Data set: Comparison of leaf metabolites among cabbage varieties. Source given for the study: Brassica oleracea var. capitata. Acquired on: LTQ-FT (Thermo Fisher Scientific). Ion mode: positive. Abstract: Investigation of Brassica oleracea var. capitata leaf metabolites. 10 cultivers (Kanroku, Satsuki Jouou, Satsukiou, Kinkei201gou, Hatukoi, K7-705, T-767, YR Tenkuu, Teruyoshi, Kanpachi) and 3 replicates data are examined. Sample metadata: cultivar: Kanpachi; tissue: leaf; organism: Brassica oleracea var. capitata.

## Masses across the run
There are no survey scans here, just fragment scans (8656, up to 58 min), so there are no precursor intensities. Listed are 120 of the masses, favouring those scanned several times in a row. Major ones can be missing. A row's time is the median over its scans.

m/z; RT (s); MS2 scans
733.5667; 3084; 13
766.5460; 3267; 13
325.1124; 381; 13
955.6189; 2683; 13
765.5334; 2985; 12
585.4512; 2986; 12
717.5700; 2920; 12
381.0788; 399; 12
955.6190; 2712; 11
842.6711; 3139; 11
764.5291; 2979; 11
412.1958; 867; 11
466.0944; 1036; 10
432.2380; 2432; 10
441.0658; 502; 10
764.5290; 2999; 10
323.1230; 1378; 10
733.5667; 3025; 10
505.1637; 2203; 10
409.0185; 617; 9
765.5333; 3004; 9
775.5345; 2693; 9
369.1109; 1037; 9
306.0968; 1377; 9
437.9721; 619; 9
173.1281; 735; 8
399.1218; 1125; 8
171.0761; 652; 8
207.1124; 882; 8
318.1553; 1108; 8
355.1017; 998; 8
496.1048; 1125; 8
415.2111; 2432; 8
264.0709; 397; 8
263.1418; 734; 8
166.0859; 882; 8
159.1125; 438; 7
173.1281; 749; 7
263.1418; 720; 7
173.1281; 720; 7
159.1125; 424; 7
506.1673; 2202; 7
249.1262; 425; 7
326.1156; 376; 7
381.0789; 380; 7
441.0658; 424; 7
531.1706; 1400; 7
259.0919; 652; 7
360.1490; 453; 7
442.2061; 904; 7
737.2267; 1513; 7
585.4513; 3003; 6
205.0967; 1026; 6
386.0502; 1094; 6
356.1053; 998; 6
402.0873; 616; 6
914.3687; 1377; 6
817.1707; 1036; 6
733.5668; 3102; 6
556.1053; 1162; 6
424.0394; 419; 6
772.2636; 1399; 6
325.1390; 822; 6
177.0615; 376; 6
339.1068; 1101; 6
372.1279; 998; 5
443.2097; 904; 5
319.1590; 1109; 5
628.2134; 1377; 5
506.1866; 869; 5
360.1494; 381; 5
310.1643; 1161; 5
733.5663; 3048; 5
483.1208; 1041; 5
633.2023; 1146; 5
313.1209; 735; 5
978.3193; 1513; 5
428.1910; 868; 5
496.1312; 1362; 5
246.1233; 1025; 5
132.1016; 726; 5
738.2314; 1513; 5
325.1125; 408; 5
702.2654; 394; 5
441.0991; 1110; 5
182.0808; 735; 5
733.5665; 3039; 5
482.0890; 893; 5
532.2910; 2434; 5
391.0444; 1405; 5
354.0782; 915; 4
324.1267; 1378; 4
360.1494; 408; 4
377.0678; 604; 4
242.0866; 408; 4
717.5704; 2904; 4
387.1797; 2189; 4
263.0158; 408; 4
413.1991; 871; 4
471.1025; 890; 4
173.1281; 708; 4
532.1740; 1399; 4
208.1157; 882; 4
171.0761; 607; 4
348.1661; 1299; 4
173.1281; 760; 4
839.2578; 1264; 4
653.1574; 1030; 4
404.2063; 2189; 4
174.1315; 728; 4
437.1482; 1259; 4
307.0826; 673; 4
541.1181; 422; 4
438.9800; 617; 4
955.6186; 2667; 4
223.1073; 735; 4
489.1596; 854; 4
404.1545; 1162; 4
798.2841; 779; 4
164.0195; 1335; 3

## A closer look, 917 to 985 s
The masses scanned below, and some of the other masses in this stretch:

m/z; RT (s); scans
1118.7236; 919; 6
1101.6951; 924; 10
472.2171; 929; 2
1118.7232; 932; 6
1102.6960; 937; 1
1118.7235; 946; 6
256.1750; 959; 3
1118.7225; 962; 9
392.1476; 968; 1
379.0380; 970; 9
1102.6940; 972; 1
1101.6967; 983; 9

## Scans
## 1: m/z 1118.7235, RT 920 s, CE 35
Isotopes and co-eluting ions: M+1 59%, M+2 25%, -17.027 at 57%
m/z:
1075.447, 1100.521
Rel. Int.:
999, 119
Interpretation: Ion formula probably C60H96N9O11+. This ion alone may not settle the call. Some main peaks are unassigned, so the spectrum may be mixed.

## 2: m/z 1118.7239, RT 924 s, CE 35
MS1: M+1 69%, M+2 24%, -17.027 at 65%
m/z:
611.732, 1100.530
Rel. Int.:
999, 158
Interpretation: Ion formula probably C60H96N9O11+. This ion alone may not settle the call. Some main peaks are unassigned, so the spectrum may be mixed.

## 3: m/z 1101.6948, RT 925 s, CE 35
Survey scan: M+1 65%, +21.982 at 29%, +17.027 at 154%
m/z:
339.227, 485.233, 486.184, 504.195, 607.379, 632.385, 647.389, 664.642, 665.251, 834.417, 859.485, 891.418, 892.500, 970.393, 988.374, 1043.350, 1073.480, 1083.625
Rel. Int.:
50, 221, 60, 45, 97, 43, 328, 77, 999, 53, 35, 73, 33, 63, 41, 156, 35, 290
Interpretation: Tentatively Aureobasidin A, CCC(C)C1NC(=O)C2CCCN2C(=O)C(Cc2ccccc2)N(C)C(=O)C(Cc2ccccc2)NC(=O)C(C(C)C)N(C)C(=O)C(C(C)CC)OC(=O)C(C(C)(C)O)N(C)C(=O)C(CC(C)C)NC(=O)C(C(C)C)N(C)C1=O or a related isomer (C60H92N8O11, [M+H]+). Likely class: Peptidomimetics. This scan alone may not settle the call.

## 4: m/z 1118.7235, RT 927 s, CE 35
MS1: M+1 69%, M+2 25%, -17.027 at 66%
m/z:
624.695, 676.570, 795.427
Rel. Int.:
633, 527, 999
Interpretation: Ion formula probably C60H96N9O11+. This ion alone may not settle the call.
Assigned peaks:
795.427 C41H59N6O10+

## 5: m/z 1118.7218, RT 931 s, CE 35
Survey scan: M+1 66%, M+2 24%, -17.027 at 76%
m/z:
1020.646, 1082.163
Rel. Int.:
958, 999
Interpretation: Ion formula probably C60H96N9O11+. This ion alone may not settle the call. Some main peaks are unassigned, so the spectrum may be mixed.

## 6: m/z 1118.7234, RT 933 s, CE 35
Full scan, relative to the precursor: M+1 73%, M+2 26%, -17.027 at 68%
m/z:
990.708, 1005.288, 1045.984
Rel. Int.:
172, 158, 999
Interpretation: Ion formula probably C60H96N9O11+. This ion alone may not settle the call. Some main peaks are unassigned, so the spectrum may be mixed.

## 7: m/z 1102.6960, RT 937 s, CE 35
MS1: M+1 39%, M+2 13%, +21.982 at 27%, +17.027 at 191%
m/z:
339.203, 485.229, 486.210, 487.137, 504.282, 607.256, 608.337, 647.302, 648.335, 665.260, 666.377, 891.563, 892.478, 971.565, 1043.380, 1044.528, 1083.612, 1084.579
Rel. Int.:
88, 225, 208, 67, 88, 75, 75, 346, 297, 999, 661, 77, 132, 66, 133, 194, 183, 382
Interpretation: Tentatively Aureobasidin A, CCC(C)C1NC(=O)C2CCCN2C(=O)C(Cc2ccccc2)N(C)C(=O)C(Cc2ccccc2)NC(=O)C(C(C)C)N(C)C(=O)C(C(C)CC)OC(=O)C(C(C)(C)O)N(C)C(=O)C(CC(C)C)NC(=O)C(C(C)C)N(C)C1=O or a related isomer (C60H92N8O11, [M+H]+). Likely class: Peptidomimetics. The selected precursor is its M+1 isotope peak.

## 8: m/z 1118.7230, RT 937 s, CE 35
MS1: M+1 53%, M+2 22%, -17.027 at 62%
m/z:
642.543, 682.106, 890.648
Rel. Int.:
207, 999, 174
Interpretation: Ion formula probably C60H96N9O11+. This ion alone may not settle the call. Some main peaks are unassigned, so the spectrum may be mixed.

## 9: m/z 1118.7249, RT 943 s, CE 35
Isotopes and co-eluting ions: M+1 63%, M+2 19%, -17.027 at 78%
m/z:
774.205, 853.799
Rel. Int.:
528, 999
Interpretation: Ion formula probably C60H96N9O11+. This ion alone may not settle the call. Some main peaks are unassigned, so the spectrum may be mixed.

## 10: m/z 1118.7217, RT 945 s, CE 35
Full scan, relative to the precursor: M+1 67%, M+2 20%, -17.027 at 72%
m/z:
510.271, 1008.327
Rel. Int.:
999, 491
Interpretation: Ion formula probably C60H96N9O11+. This ion alone may not settle the call.

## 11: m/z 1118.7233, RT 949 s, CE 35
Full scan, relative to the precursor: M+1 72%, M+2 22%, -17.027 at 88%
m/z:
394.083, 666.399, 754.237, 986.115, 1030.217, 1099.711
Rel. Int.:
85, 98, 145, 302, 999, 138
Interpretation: Ion formula probably C60H96N9O11+. This ion alone may not settle the call. Some main peaks are unassigned, so the spectrum may be mixed.

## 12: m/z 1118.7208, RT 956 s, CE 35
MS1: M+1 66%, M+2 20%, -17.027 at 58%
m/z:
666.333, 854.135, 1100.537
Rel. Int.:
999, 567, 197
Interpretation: Ion formula probably C60H96N9O11+. This ion alone may not settle the call.

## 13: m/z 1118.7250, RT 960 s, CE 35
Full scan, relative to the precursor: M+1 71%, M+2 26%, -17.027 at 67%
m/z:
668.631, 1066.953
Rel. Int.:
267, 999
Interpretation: Ion formula probably C60H96N9O11+. This ion alone may not settle the call. Some main peaks are unassigned, so the spectrum may be mixed.

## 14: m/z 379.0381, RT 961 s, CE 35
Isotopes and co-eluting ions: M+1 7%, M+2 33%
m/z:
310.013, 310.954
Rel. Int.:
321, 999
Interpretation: Reads as inorganic or metal-containing ion. This scan alone may not settle the call.

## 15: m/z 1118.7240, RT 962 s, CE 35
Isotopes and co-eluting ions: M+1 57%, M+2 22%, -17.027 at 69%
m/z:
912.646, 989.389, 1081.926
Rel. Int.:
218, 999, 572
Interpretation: Ion formula probably C60H96N9O11+. This ion alone may not settle the call. Some main peaks are unassigned, so the spectrum may be mixed.

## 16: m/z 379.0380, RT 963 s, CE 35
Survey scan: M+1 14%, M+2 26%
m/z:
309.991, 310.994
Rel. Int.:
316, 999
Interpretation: Reads as inorganic or metal-containing ion. This scan alone may not settle the call.

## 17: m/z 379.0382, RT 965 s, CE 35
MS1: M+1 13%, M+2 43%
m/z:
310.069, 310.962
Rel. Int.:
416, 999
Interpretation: Reads as inorganic or metal-containing ion. This scan alone may not settle the call.

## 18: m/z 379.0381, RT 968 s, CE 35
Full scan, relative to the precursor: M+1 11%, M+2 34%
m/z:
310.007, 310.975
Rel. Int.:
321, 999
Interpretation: Reads as inorganic or metal-containing ion. This scan alone may not settle the call.

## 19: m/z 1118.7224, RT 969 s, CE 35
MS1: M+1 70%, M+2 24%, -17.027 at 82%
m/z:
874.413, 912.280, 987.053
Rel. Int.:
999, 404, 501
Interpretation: Ion formula probably C60H96N9O11+. This ion alone may not settle the call. Some main peaks are unassigned, so the spectrum may be mixed.

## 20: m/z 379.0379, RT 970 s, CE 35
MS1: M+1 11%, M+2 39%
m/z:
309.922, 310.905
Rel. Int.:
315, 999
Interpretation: Reads as inorganic or metal-containing ion. This scan alone may not settle the call.

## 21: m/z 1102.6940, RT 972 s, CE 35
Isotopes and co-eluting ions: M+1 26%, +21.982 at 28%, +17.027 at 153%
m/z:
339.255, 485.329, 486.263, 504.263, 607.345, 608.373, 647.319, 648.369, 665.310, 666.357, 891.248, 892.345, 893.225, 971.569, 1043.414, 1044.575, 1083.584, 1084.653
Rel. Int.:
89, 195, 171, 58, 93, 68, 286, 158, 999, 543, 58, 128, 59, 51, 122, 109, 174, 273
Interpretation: Tentatively Aureobasidin A, CCC(C)C1NC(=O)C2CCCN2C(=O)C(Cc2ccccc2)N(C)C(=O)C(Cc2ccccc2)NC(=O)C(C(C)C)N(C)C(=O)C(C(C)CC)OC(=O)C(C(C)(C)O)N(C)C(=O)C(CC(C)C)NC(=O)C(C(C)C)N(C)C1=O or a related isomer (C60H92N8O11, [M+H]+). The selected precursor is its M+1 isotope peak.

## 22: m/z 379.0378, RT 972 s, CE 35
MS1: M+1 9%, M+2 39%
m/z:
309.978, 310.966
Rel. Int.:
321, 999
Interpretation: Reads as inorganic or metal-containing ion. This scan alone may not settle the call.

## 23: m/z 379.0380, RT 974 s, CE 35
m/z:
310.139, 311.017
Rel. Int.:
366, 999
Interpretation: Reads as inorganic or metal-containing ion. This scan alone may not settle the call.

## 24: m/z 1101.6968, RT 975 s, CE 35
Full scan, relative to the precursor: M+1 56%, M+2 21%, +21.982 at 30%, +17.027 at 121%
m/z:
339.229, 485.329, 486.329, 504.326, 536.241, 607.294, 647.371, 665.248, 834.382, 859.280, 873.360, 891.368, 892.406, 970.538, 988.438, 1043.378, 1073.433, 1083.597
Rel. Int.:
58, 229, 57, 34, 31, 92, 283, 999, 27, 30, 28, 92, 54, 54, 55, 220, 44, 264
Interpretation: Tentatively Aureobasidin A, CCC(C)C1NC(=O)C2CCCN2C(=O)C(Cc2ccccc2)N(C)C(=O)C(Cc2ccccc2)NC(=O)C(C(C)C)N(C)C(=O)C(C(C)CC)OC(=O)C(C(C)(C)O)N(C)C(=O)C(CC(C)C)NC(=O)C(C(C)C)N(C)C1=O or a related isomer (C60H92N8O11, [M+H]+).
Assigned peaks:
665.248 C33H37N4O11+

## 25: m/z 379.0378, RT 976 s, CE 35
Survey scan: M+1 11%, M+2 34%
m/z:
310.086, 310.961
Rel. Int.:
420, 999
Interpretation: Reads as inorganic or metal-containing ion. This scan alone may not settle the call.

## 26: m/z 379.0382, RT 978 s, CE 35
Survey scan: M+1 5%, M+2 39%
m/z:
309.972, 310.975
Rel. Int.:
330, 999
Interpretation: Reads as inorganic or metal-containing ion. This scan alone may not settle the call.

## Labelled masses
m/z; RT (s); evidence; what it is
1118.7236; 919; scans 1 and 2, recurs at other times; tentatively C60H96N9O11+ (the spectrum may be mixed) (perhaps background, or a peak's tail)
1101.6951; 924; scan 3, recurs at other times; tentatively Aureobasidin A or an isomer, C60H92N8O11 [M+H]+ (perhaps background, or a peak's tail)
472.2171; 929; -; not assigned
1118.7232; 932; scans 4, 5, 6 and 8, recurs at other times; tentatively C60H96N9O11+ (perhaps background, or a peak's tail)
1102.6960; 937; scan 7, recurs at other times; perhaps an isotope peak of C60H93N8O11+ (perhaps background, or a peak's tail)
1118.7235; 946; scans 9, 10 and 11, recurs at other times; tentatively C60H96N9O11+ (the spectrum may be mixed) (perhaps background, or a peak's tail)
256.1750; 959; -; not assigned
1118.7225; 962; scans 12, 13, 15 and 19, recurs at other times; tentatively C60H96N9O11+ (perhaps background, or a peak's tail)
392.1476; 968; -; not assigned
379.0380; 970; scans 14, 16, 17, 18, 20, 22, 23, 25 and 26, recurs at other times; probably an inorganic or metal-containing ion (perhaps background, or a peak's tail)
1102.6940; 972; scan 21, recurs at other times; perhaps an isotope peak of C60H93N8O11+ (perhaps background, or a peak's tail)
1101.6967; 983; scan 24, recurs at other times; tentatively Aureobasidin A or an isomer, C60H92N8O11 [M+H]+ (perhaps background, or a peak's tail)